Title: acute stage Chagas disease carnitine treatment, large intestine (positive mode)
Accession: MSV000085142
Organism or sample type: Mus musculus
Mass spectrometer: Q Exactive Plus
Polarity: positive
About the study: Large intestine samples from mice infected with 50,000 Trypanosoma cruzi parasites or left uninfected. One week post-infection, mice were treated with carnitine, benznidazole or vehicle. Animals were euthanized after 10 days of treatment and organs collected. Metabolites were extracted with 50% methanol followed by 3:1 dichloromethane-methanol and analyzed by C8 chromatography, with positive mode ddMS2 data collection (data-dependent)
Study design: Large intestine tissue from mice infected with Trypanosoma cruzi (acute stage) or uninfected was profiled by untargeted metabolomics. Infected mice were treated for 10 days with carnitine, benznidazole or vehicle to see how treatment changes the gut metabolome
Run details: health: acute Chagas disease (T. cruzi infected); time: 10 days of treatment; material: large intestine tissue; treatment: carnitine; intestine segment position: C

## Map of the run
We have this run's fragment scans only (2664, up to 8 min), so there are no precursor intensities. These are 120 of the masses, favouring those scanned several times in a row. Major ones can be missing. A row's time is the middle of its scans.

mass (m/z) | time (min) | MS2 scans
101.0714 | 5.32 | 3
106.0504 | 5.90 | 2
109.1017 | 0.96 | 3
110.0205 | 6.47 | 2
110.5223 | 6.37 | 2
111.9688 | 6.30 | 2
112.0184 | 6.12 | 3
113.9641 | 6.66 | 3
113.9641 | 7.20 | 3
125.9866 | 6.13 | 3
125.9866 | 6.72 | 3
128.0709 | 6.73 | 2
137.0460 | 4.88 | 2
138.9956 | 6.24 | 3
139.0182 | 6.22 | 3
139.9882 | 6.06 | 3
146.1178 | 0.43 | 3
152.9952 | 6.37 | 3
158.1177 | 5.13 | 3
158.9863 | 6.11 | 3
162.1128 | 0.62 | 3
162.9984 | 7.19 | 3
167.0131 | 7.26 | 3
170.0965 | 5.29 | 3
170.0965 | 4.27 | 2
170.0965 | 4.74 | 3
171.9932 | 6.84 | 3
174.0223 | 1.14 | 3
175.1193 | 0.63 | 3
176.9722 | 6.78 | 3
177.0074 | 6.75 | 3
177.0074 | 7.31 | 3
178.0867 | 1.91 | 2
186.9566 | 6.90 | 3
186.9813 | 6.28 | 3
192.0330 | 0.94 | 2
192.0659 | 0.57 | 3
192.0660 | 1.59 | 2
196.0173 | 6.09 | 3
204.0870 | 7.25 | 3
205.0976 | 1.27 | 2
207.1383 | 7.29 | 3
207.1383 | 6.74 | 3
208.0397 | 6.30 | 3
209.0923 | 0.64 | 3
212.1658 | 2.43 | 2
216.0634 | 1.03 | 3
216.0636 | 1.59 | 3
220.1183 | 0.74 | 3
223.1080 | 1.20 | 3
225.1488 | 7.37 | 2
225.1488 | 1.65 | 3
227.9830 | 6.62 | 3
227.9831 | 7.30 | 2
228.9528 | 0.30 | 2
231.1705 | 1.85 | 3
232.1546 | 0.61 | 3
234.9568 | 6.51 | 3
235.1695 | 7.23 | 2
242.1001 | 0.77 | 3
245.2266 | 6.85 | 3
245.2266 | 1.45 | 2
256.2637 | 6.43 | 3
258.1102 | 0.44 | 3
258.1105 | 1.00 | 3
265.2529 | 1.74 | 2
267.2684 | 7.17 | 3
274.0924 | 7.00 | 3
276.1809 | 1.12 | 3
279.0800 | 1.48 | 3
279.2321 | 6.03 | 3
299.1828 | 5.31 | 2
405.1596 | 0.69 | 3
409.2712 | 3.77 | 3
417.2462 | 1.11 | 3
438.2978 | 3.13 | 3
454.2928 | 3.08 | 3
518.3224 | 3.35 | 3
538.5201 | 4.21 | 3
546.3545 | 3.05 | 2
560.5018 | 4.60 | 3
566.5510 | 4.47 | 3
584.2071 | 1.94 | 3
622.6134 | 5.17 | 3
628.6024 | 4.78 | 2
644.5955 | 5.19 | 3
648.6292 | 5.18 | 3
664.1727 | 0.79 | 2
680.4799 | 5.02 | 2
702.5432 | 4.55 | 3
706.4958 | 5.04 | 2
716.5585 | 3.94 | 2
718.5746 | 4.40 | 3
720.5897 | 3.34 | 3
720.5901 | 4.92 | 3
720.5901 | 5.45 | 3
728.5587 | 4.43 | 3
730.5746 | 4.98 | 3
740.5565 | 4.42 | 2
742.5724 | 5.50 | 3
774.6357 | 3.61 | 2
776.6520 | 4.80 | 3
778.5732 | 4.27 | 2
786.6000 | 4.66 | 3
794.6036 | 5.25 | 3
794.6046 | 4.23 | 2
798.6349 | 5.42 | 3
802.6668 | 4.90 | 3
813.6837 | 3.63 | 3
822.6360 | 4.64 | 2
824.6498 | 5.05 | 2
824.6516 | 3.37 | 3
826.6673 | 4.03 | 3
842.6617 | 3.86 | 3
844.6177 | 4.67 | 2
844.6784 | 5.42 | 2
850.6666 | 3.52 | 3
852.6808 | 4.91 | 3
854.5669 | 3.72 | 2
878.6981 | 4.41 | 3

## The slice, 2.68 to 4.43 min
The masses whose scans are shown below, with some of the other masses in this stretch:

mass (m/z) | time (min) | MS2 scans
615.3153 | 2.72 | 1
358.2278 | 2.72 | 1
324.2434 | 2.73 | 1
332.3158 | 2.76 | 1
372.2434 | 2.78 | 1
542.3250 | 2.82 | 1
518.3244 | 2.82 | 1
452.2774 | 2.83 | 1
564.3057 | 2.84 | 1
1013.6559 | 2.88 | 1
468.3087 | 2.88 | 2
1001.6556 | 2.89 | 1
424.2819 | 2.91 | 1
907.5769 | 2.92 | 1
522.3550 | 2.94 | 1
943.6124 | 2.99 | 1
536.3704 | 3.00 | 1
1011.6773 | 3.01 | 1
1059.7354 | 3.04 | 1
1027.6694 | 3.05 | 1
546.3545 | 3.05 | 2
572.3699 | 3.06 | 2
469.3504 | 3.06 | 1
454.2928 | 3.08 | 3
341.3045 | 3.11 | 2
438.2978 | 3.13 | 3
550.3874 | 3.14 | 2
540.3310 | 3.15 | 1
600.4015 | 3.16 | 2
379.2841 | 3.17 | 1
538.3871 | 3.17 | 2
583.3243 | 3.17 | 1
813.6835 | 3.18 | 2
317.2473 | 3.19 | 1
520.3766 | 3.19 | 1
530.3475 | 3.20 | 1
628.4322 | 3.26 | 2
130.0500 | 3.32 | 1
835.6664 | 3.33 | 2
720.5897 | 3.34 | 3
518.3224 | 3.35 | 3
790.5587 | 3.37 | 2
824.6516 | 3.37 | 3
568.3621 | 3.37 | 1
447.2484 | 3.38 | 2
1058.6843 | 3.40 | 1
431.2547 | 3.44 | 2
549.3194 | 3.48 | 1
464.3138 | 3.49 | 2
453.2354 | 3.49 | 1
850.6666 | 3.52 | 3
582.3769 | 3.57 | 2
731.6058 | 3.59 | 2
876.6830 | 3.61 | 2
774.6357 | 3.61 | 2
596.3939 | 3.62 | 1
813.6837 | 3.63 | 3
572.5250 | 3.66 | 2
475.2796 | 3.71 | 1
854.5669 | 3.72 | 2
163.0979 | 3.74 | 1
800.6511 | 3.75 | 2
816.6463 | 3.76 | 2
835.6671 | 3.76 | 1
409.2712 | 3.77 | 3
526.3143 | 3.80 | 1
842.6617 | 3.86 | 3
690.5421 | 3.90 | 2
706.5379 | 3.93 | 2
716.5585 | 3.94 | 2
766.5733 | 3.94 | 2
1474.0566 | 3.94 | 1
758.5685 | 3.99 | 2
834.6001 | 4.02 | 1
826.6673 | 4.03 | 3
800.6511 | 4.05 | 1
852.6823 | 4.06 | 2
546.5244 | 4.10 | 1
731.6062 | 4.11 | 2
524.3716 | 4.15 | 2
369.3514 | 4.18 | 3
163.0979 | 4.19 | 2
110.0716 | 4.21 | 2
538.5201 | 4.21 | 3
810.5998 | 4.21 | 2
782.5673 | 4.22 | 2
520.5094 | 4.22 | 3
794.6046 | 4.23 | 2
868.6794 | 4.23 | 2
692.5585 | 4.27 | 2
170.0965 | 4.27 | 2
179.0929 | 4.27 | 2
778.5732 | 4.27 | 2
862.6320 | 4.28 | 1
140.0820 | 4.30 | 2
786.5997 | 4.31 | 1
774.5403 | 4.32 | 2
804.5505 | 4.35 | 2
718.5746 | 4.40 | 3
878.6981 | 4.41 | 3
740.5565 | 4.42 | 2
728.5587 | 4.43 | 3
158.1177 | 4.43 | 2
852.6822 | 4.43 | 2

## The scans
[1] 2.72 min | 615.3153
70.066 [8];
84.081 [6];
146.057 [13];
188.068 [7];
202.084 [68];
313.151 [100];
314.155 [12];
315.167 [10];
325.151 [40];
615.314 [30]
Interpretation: Likely Urobilinogen, CCC1=C(C)C(Cc2[nH]c(Cc3[nH]c(CC4NC(=O)C(C)=C4CC)c(C)c3CCC(=O)O)c(CCC(=O)O)c2C)NC1=O (C33H44N4O6, [M+Na]+). Class: Tetrapyrroles and derivatives.
Peak assignments: 70.066: C4H8N+; 84.081: C5H10N+; 146.057: C7H9NNaO+; 188.068: C9H11NNaO2+; 315.167: C13H23N4O5+; 615.314: C33H44N4NaO6+ (precursor)
Chance of each structure for C33H44N4O6 [M+Na]+: Urobilinogen, CCC1=C(C)C(Cc2[nH]c(Cc3[nH]c(CC4NC(=O)C(C)=C4CC)c(C)c3CCC(=O)O)c(CCC(=O)O)c2C)NC1=O 0.72; CCC1=C(C)C(Cc2[nH]c(Cc3[nH]c(CC4NC(=O)C(CC)=C4C)c(C)c3CCC(=O)O)c(CCC(=O)O)c2C)NC1=O 0.08; other 0.20

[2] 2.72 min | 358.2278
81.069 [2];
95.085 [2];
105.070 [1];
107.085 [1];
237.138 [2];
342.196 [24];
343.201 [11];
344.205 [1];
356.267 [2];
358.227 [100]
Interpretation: Ion formula probably C24H28N3+.
Peak assignments: 81.069: C6H9+; 95.085: C7H11+; 105.070: C8H9+; 237.138: C16H17N2+; 342.196: C23H24N3+ (CH4 lost); 358.227: C24H28N3+ (precursor)

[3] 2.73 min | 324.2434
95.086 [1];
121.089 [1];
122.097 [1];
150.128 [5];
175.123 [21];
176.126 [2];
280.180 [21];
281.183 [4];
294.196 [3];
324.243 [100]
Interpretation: Likely 4-[4-(diethylamino)benzenecarboximidoyl]-N,N-diethylaniline, CCN(CC)c1ccc(C(=N)c2ccc(N(CC)CC)cc2)cc1 (C21H29N3, [M+H]+).
Peak assignments: 95.086: C7H11+; 122.097: C8H12N+; 150.128: C10H16N+; 175.123: C11H15N2+; 280.180: C18H22N3+ (C3H8 lost); 294.196: C19H24N3+ (C2H6 lost); 324.243: C21H30N3+ (precursor)
Chance of each structure for C21H29N3 [M+H]+: 4-[4-(diethylamino)benzenecarboximidoyl]-N,N-diethylaniline, CCN(CC)c1ccc(C(=N)c2ccc(N(CC)CC)cc2)cc1 0.72; 4-[[4-(diethylamino)phenyl]iminomethyl]-N,N-diethylaniline, CCN(CC)c1ccc(C=Nc2ccc(N(CC)CC)cc2)cc1 0.03; other 0.25

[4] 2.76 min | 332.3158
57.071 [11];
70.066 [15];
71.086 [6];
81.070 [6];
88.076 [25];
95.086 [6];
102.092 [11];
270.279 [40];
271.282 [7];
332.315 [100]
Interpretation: Ion formula probably C19H42NO3+.
Peak assignments: 57.071: C4H9+; 71.086: C5H11+; 81.070: C6H9+; 95.086: C7H11+; 270.279: C17H36NO+ (C2H6O2 lost); 332.315: C19H42NO3+ (precursor)

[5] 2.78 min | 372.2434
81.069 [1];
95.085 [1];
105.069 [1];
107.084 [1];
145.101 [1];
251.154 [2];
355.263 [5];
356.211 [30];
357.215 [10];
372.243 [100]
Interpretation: Likely Gentian violet cation, CN(C)c1ccc(C(=C2C=CC(=[N+](C)C)C=C2)c2ccc(N(C)C)cc2)cc1 (C25H30N3, [M]+). Class: Benzene and substituted derivatives.
Peak assignments: 81.069: C6H9+; 145.101: C11H13+; 251.154: C17H19N2+; 356.211: C24H26N3+ (CH4 lost); 372.243: C25H30N3+ (precursor)
Chance of each structure: Gentian violet cation, CN(C)c1ccc(C(=C2C=CC(=[N+](C)C)C=C2)c2ccc(N(C)C)cc2)cc1 as [M]+ 0.84; methylrosaniline, CN(C)c1ccc(C(O)(c2ccc(N(C)C)cc2)c2ccc(N(C)C)cc2)cc1 as [M+H-H2O]+ 0.04; other 0.12

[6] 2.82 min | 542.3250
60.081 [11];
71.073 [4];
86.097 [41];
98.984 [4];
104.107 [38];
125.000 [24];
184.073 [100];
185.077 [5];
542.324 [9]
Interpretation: Ion formula probably C26H50NNaO7P+. This ion alone may not settle the call.
Peak assignments: 60.081: C3H10N+; 86.097: C5H12N+; 104.107: C5H14NO+; 542.324: C26H50NNaO7P+ (precursor)

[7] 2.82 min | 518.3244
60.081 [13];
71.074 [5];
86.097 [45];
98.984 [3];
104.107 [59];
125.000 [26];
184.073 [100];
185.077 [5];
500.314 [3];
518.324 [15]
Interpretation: Likely formula C26H48NO7P ([M+H]+, ion C26H49NO7P+). Class: Glycerophospholipids.
Peak assignments: 60.081: C3H10N+; 86.097: C5H12N+; 104.107: C5H14NO+; 125.000: C2H6O4P+; 184.073: C5H15NO4P+; 518.324: C26H49NO7P+ (precursor)

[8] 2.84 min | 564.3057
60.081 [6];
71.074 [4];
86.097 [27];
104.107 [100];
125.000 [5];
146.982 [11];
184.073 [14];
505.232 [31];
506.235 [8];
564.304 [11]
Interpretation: A weak lead: LPC 20:5, C28H48NO7P, [M+Na]+.
Peak assignments: 60.081: C3H10N+; 86.097: C5H12N+; 104.107: C5H14NO+; 146.982: C2H5NaO4P+; 505.232: C25H39NaO7P+ (C3H9N lost); 564.304: C28H48NNaO7P+ (precursor)

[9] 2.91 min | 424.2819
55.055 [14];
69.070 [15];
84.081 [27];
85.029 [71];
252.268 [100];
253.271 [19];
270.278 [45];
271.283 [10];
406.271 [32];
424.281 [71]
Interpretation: A weak lead: LPE O-15:1, C20H42NO6P, [M+H]+.
Peak assignments: 55.055: C4H7+; 69.070: C5H9+; 84.081: C5H10N+; 85.029: C4H5O2+; 252.268: C17H34N+; 406.271: C20H41NO5P+ (H2O lost); 424.281: C20H43NO6P+ (precursor)

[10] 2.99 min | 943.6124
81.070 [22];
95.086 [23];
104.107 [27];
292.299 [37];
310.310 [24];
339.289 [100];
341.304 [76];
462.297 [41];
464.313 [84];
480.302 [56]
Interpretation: Low-mass fragments fit 104.107 C5H14NO+, 95.086 C7H11+, 81.070 C6H9+. Often a marker: 104.107 (choline); isomers are possible.

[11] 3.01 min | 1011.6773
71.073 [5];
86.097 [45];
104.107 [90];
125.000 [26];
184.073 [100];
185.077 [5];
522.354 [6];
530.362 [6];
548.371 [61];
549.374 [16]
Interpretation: Low-mass fragments fit 104.107 C5H14NO+, 86.097 C5H12N+. Often a marker: 104.107 (choline); isomers are possible.

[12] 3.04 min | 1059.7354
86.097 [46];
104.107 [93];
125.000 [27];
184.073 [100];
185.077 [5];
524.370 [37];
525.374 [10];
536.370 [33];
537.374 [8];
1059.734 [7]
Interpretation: Low-mass fragments fit 104.107 C5H14NO+, 86.097 C5H12N+. Often a marker: 104.107 (choline); isomers are possible.

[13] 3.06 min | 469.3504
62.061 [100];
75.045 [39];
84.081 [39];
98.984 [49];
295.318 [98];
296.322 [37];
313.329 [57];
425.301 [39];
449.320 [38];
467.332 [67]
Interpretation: Low-mass fragments fit 84.081 C5H10N+, 75.045 C3H7O2+, 62.061 C2H8NO+. Often a marker: 84.081 (lysine or pipecolate immonium); isomers are possible.

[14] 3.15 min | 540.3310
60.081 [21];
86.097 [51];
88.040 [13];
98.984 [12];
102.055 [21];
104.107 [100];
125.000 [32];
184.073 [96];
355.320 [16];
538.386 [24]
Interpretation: A weak lead: LPS 19:0, C25H50NO9P, [M+H]+.
Peak assignments: 60.081: C3H10N+; 86.097: C5H12N+; 88.040: C3H6NO2+; 98.984: H4O4P+; 102.055: C4H8NO2+; 104.107: C5H14NO+; 125.000: C2H6O4P+; 184.073: C5H15NO4P+; 355.320: C22H43O3+

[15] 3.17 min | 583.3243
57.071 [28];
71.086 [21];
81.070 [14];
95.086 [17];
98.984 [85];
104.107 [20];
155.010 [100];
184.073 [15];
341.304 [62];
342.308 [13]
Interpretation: Low-mass fragments fit 104.107 C5H14NO+, 95.086 C7H11+, 81.070 C6H9+, 71.086 C5H11+, 57.071 C4H9+. Often a marker: 104.107 (choline); isomers are possible.

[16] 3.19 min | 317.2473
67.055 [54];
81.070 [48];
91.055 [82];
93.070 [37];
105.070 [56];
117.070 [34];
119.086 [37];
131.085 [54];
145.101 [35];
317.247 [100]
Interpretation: Low-mass fragments fit 145.101 C11H13+, 131.085 C10H11+, 119.086 C9H11+, 117.070 C9H9+, 105.070 C8H9+, 93.070 C7H9+, 91.055 C7H7+, 81.070 C6H9+, 67.055 C5H7+. Often a marker: 91.055 (benzyl or tropylium); isomers are possible.

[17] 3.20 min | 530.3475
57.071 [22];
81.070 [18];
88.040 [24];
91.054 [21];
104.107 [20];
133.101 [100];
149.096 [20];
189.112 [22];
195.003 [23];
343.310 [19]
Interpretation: Ion formula probably C31H48NO6+.
Peak assignments: 57.071: C4H9+; 81.070: C6H9+; 91.054: C7H7+; 133.101: C10H13+; 149.096: C10H13O+; 189.112: C9H17O4+

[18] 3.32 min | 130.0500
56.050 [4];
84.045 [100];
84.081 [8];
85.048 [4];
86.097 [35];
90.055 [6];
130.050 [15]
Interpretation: Likely Pyroglutamic acid, O=C1CCC(C(=O)O)N1 or a close isomer (C5H7NO3, [M+H]+). Class: Carboxylic acids and derivatives.
Peak assignments: 84.045: C4H6NO+ (CH2O2 lost); 130.050: C5H8NO3+ (precursor)
Chance of each structure for C5H7NO3 [M+H]+: Pyroglutamic acid, O=C1CCC(C(=O)O)N1 0.39; 4-hydroxy-2,3-dihydro-1H-pyrrole-2-carboxylic acid, O=C(O)C1CC(O)=CN1 0.03; other 0.58

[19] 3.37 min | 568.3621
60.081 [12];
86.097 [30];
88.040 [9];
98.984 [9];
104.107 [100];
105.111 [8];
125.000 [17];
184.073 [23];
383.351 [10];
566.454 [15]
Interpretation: Ion formula probably C27H55NO9P+. Class: Glycerophospholipids.
Peak assignments: 60.081: C3H10N+; 86.097: C5H12N+; 88.040: C3H6NO2+; 98.984: H4O4P+; 104.107: C5H14NO+; 125.000: C2H6O4P+; 184.073: C5H15NO4P+; 383.351: C24H47O3+

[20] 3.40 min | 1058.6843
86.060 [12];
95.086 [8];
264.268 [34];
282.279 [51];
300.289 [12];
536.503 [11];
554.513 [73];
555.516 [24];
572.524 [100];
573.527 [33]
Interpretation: Ion formula probably C52H100NO20+. This ion alone may not settle the call. Some main peaks are unassigned, so the spectrum may be mixed.

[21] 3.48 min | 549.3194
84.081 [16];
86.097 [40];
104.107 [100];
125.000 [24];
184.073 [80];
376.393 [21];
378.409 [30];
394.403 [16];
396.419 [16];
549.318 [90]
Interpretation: Low-mass fragments fit 104.107 C5H14NO+, 86.097 C5H12N+, 84.081 C5H10N+. Often a marker: 104.107 (choline), 84.081 (lysine or pipecolate immonium); isomers are possible.

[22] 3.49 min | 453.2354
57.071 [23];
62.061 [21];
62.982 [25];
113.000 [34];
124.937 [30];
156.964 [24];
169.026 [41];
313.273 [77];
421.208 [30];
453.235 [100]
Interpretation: Precursor loses CH4O to 421.208. Low-mass fragments fit 62.061 C2H8NO+, 57.071 C4H9+.

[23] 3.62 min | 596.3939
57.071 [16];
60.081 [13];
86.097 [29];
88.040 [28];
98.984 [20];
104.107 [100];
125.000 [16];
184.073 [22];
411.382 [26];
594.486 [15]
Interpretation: A weak lead: LPS 23:0, C29H58NO9P, [M+H]+. A better scan would help confirm this.
Peak assignments: 57.071: C4H9+; 60.081: C3H10N+; 86.097: C5H12N+; 88.040: C3H6NO2+; 98.984: H4O4P+; 104.107: C5H14NO+; 125.000: C2H6O4P+; 184.073: C5H15NO4P+; 411.382: C26H51O3+

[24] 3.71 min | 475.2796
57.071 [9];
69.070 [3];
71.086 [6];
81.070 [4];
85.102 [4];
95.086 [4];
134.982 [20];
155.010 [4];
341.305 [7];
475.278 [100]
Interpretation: Likely CCCCCCCCCCCCCCCCCC(=O)OCC(O)COP(=O)(O)OC or a close isomer (C22H45O7P, [M+Na]+). Class: Glycerophospholipids.
Peak assignments: 57.071: C4H9+; 69.070: C5H9+; 71.086: C5H11+; 81.070: C6H9+; 85.102: C6H13+; 95.086: C7H11+; 134.982: CH5NaO4P+; 341.305: C21H41O3+; 475.278: C22H45NaO7P+ (precursor)

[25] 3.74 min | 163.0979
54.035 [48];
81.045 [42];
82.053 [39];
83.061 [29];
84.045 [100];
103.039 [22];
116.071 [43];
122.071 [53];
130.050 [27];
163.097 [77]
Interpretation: The ion is C8H11N4+.
Peak assignments: 54.035: C3H4N+; 81.045: C4H5N2+ (C4H6N2 lost); 83.061: C4H7N2+ (C4H4N2 lost); 122.071: C6H8N3+ (C2H3N lost); 163.097: C8H11N4+ (precursor)

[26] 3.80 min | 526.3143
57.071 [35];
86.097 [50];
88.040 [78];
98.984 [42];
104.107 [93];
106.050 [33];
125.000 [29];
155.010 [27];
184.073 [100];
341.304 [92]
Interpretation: A weak lead: LPS 18:0, C24H48NO9P, [M+H]+.
Peak assignments: 57.071: C4H9+; 86.097: C5H12N+; 88.040: C3H6NO2+; 98.984: H4O4P+; 104.107: C5H14NO+; 106.050: C3H8NO3+; 125.000: C2H6O4P+; 155.010: C3H8O5P+; 184.073: C5H15NO4P+; 341.304: C21H41O3+

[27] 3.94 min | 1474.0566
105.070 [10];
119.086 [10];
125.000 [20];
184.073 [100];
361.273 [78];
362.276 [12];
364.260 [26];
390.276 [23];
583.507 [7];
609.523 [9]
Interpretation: Low-mass fragments fit 119.086 C9H11+, 105.070 C8H9+.

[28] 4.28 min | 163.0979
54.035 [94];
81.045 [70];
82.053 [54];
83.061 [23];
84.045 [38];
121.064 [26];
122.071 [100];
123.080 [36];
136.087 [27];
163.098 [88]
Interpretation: The ion is C8H11N4+.
Peak assignments: 54.035: C3H4N+; 81.045: C4H5N2+ (C4H6N2 lost); 83.061: C4H7N2+ (C4H4N2 lost); 121.064: C6H7N3+•; 122.071: C6H8N3+ (C2H3N lost); 123.080: C6H9N3+•; 136.087: C7H10N3+ (HCN lost); 163.098: C8H11N4+ (precursor)

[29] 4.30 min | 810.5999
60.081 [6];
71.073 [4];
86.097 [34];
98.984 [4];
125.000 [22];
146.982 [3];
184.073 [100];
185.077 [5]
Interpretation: Likely formula C46H84NO8P ([M+H]+, ion C46H85NO8P+).
Peak assignments: 60.081: C3H10N+; 86.097: C5H12N+; 125.000: C2H6O4P+; 184.073: C5H15NO4P+

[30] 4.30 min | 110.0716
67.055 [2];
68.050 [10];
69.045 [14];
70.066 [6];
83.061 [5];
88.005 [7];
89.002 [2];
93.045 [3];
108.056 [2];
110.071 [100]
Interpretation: The ion is C5H8N3+.
Peak assignments: 68.050: C4H6N+ (CH2N2 lost); 69.045: C3H5N2+ (C2H3N lost); 70.066: C4H8N+ (CN2 lost); 83.061: C4H7N2+ (HCN lost); 93.045: C5H5N2+ (NH3 lost); 110.071: C5H8N3+ (precursor)

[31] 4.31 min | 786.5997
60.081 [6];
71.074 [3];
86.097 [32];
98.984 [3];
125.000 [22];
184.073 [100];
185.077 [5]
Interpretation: [M+H]+ of PC 36:2, C44H84NO8P (rule-based lipid annotation).
Peak assignments: 60.081: C3H10N+; 86.097: C5H12N+; 125.000: C2H6O4P+; 184.073: C5H15NO4P+

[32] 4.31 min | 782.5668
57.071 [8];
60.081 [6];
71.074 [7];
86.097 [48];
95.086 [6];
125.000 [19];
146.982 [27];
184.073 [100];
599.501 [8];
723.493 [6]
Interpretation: The ion is C42H82NNaO8P+. Class: Glycerophospholipids.
Peak assignments: 57.071: C4H9+; 60.081: C3H10N+; 86.097: C5H12N+; 95.086: C7H11+; 146.982: C2H5NaO4P+; 599.501: C37H68NaO4+; 723.493: C39H73NaO8P+ (C3H9N lost)

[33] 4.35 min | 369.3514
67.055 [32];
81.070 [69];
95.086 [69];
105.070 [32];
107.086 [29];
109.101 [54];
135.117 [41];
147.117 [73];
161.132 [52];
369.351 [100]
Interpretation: The ion is C27H45+. Class: Steroids and steroid derivatives.
Peak assignments: 67.055: C5H7+; 81.070: C6H9+; 95.086: C7H11+; 105.070: C8H9+; 107.086: C8H11+; 109.101: C8H13+; 135.117: C10H15+; 147.117: C11H15+; 161.132: C12H17+; 369.351: C27H45+ (precursor)

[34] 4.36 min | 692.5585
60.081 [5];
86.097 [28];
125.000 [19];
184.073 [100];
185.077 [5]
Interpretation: [M+H]+ of PC O-30:0, C38H78NO7P (rule-based lipid annotation). Sum composition; the individual chains are not resolved.
Peak assignments: 60.081: C3H10N+; 86.097: C5H12N+; 125.000: C2H6O4P+; 184.073: C5H15NO4P+

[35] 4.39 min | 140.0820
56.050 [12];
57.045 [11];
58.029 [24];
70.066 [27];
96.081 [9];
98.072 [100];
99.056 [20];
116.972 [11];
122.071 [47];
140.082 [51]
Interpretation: Likely formula C6H9N3O ([M+H]+, ion C6H10N3O+).
Peak assignments: 56.050: C3H6N+ (C3H4N2O lost); 57.045: C2H5N2+ (C4H5NO lost); 58.029: C2H4NO+ (C4H6N2 lost); 70.066: C4H8N+ (C2H2N2O lost); 98.072: C4H8N3+ (C2H2O lost); 99.056: C4H7N2O+ (C2H3N lost); 122.071: C6H8N3+ (H2O lost); 140.082: C6H10N3O+ (precursor)

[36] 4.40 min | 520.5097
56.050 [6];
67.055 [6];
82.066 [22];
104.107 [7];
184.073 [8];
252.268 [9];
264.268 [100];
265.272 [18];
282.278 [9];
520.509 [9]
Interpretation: Level 3: Cer 18:1;O2/16:0 | C34H67NO3 | [M+H-H2O]+.
Peak assignments: 56.050: C3H6N+; 67.055: C5H7+; 82.066: C5H8N+; 252.268: C17H34N+; 264.268: C18H34N+; 520.509: C34H66NO2+ (precursor)

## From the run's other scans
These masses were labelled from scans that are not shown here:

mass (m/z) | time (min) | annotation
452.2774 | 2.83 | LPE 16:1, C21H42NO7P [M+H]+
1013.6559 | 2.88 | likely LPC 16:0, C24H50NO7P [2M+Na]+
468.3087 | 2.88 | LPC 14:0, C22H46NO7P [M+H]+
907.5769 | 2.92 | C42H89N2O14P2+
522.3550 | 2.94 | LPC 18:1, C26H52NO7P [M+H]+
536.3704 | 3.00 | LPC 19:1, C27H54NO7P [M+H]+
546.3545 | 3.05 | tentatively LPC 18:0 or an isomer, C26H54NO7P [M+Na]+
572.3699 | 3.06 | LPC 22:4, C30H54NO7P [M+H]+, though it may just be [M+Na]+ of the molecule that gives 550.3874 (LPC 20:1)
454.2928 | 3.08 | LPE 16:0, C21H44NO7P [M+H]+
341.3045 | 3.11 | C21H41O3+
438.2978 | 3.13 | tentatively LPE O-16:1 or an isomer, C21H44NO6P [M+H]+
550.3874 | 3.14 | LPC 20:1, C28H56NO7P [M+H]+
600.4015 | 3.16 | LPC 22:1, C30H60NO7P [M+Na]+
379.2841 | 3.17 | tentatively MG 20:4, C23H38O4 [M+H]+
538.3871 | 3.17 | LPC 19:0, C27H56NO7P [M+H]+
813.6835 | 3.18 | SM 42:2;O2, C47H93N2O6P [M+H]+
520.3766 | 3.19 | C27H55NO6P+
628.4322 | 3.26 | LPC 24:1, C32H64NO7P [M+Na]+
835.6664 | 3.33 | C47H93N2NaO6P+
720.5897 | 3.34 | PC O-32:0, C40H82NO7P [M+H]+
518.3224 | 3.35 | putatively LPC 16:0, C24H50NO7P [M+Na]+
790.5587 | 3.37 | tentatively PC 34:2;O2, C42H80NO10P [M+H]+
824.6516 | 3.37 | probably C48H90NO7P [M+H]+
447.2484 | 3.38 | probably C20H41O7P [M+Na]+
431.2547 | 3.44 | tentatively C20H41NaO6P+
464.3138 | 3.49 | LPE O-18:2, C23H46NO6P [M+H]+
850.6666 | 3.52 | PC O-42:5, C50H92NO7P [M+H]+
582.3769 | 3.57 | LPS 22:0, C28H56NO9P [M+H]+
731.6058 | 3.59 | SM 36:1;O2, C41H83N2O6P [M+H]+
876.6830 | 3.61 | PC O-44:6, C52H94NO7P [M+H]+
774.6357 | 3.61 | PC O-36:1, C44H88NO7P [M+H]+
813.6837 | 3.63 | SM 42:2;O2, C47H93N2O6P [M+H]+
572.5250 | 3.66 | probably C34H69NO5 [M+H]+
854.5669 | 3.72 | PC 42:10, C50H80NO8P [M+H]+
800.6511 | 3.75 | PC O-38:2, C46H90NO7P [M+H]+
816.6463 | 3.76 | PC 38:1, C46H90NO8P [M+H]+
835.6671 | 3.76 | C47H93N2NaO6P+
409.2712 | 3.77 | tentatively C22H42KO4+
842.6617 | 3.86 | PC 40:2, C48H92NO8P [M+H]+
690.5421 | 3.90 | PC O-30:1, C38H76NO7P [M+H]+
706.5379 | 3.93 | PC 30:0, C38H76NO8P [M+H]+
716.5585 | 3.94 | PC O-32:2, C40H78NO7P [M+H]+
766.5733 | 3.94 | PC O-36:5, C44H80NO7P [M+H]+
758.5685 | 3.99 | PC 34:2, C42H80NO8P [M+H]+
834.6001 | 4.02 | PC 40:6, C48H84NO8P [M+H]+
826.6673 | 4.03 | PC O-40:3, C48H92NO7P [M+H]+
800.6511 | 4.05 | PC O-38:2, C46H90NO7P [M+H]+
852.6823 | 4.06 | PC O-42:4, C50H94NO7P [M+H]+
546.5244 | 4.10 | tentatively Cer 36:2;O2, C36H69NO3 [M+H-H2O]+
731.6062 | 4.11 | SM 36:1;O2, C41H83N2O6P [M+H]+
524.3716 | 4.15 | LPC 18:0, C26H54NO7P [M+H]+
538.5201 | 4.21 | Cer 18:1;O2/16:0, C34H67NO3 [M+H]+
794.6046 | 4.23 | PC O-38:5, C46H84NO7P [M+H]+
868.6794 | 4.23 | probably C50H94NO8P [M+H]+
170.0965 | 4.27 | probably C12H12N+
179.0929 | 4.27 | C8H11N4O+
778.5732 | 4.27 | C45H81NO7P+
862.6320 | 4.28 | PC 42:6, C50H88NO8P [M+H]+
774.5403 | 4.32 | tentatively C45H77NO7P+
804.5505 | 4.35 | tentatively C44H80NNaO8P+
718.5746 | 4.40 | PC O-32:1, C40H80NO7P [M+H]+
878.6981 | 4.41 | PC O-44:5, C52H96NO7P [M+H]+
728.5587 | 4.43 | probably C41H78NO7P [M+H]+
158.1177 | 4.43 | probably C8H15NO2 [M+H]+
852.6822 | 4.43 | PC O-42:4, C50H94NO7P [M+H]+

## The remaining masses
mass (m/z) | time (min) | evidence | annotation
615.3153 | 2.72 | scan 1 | likely Urobilinogen, C33H44N4O6 [M+Na]+
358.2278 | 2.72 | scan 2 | tentatively C24H28N3+
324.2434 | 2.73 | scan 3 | likely 4-[4-(diethylamino)benzenecarboximidoyl]-N,N-diethylaniline, C21H29N3 [M+H]+, usually a lab contaminant
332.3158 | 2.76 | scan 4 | tentatively C19H42NO3+
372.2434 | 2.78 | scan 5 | likely Gentian violet cation, C25H30N3 [M]+, usually a lab contaminant
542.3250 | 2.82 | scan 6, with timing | tentatively C26H50NNaO7P+, though it may just be [M+H]+ of the molecule that gives 564.3057 (tentatively LPC 20:5)
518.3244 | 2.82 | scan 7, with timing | probably C26H48NO7P [M+H]+, though it may just be [M+Na]+ of the molecule that gives 1013.6559 (likely LPC 16:0)
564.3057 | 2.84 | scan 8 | tentatively LPC 20:5, C28H48NO7P [M+Na]+
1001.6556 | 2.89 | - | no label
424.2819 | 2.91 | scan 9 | tentatively LPE O-15:1, C20H42NO6P [M+H]+
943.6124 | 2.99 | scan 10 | no label
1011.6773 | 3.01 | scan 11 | no label
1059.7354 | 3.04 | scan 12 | no label
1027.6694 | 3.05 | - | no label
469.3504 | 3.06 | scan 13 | no label
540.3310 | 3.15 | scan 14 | tentatively LPS 19:0, C25H50NO9P [M+H]+
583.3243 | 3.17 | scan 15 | no label
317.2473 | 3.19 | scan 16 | no label
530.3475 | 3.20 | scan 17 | tentatively C31H48NO6+
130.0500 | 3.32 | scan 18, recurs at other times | likely Pyroglutamic acid or an isomer, C5H7NO3 [M+H]+ (perhaps background, or a peak's tail)
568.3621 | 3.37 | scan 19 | tentatively C27H55NO9P+
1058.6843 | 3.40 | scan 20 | tentatively C52H100NO20+ (the spectrum may be mixed)
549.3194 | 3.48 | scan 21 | no label
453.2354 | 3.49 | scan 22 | no label
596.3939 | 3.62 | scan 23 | tentatively LPS 23:0, C29H58NO9P [M+H]+
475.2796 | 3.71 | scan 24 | likely CCCCCCCCCCCCCCCCCC(=O)OCC(O)COP(=O)(O)OC or an isomer, C22H45O7P [M+Na]+
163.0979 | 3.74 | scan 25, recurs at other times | C8H11N4+ (perhaps background, or a peak's tail)
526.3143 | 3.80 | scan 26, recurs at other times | tentatively LPS 18:0, C24H48NO9P [M+H]+ (perhaps background, or a peak's tail)
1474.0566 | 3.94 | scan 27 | no label
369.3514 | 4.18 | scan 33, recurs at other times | C27H45+ (perhaps background, or a peak's tail)
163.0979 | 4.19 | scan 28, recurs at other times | C8H11N4+ (perhaps background, or a peak's tail)
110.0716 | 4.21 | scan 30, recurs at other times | C5H8N3+ (perhaps background, or a peak's tail)
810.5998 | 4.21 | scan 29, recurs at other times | probably C46H84NO8P [M+H]+ (perhaps background, or a peak's tail)
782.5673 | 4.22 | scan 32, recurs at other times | C42H82NNaO8P+ (perhaps background, or a peak's tail)
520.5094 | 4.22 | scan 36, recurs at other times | Cer 18:1;O2/16:0, C34H67NO3 [M+H-H2O]+ (perhaps background, or a peak's tail)
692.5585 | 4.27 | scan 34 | PC O-30:0, C38H78NO7P [M+H]+
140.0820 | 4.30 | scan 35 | probably C6H9N3O [M+H]+
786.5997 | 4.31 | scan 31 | PC 36:2, C44H84NO8P [M+H]+
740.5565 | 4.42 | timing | probably [M+Na]+ of the molecule that gives 718.5746 (PC O-32:1)

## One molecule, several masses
- At 4.40 min, 2 masses probably come from one molecule, PC O-32:1 (C40H80NO7P): 718.5746 [M+H]+ and 740.5565 [M+Na]+.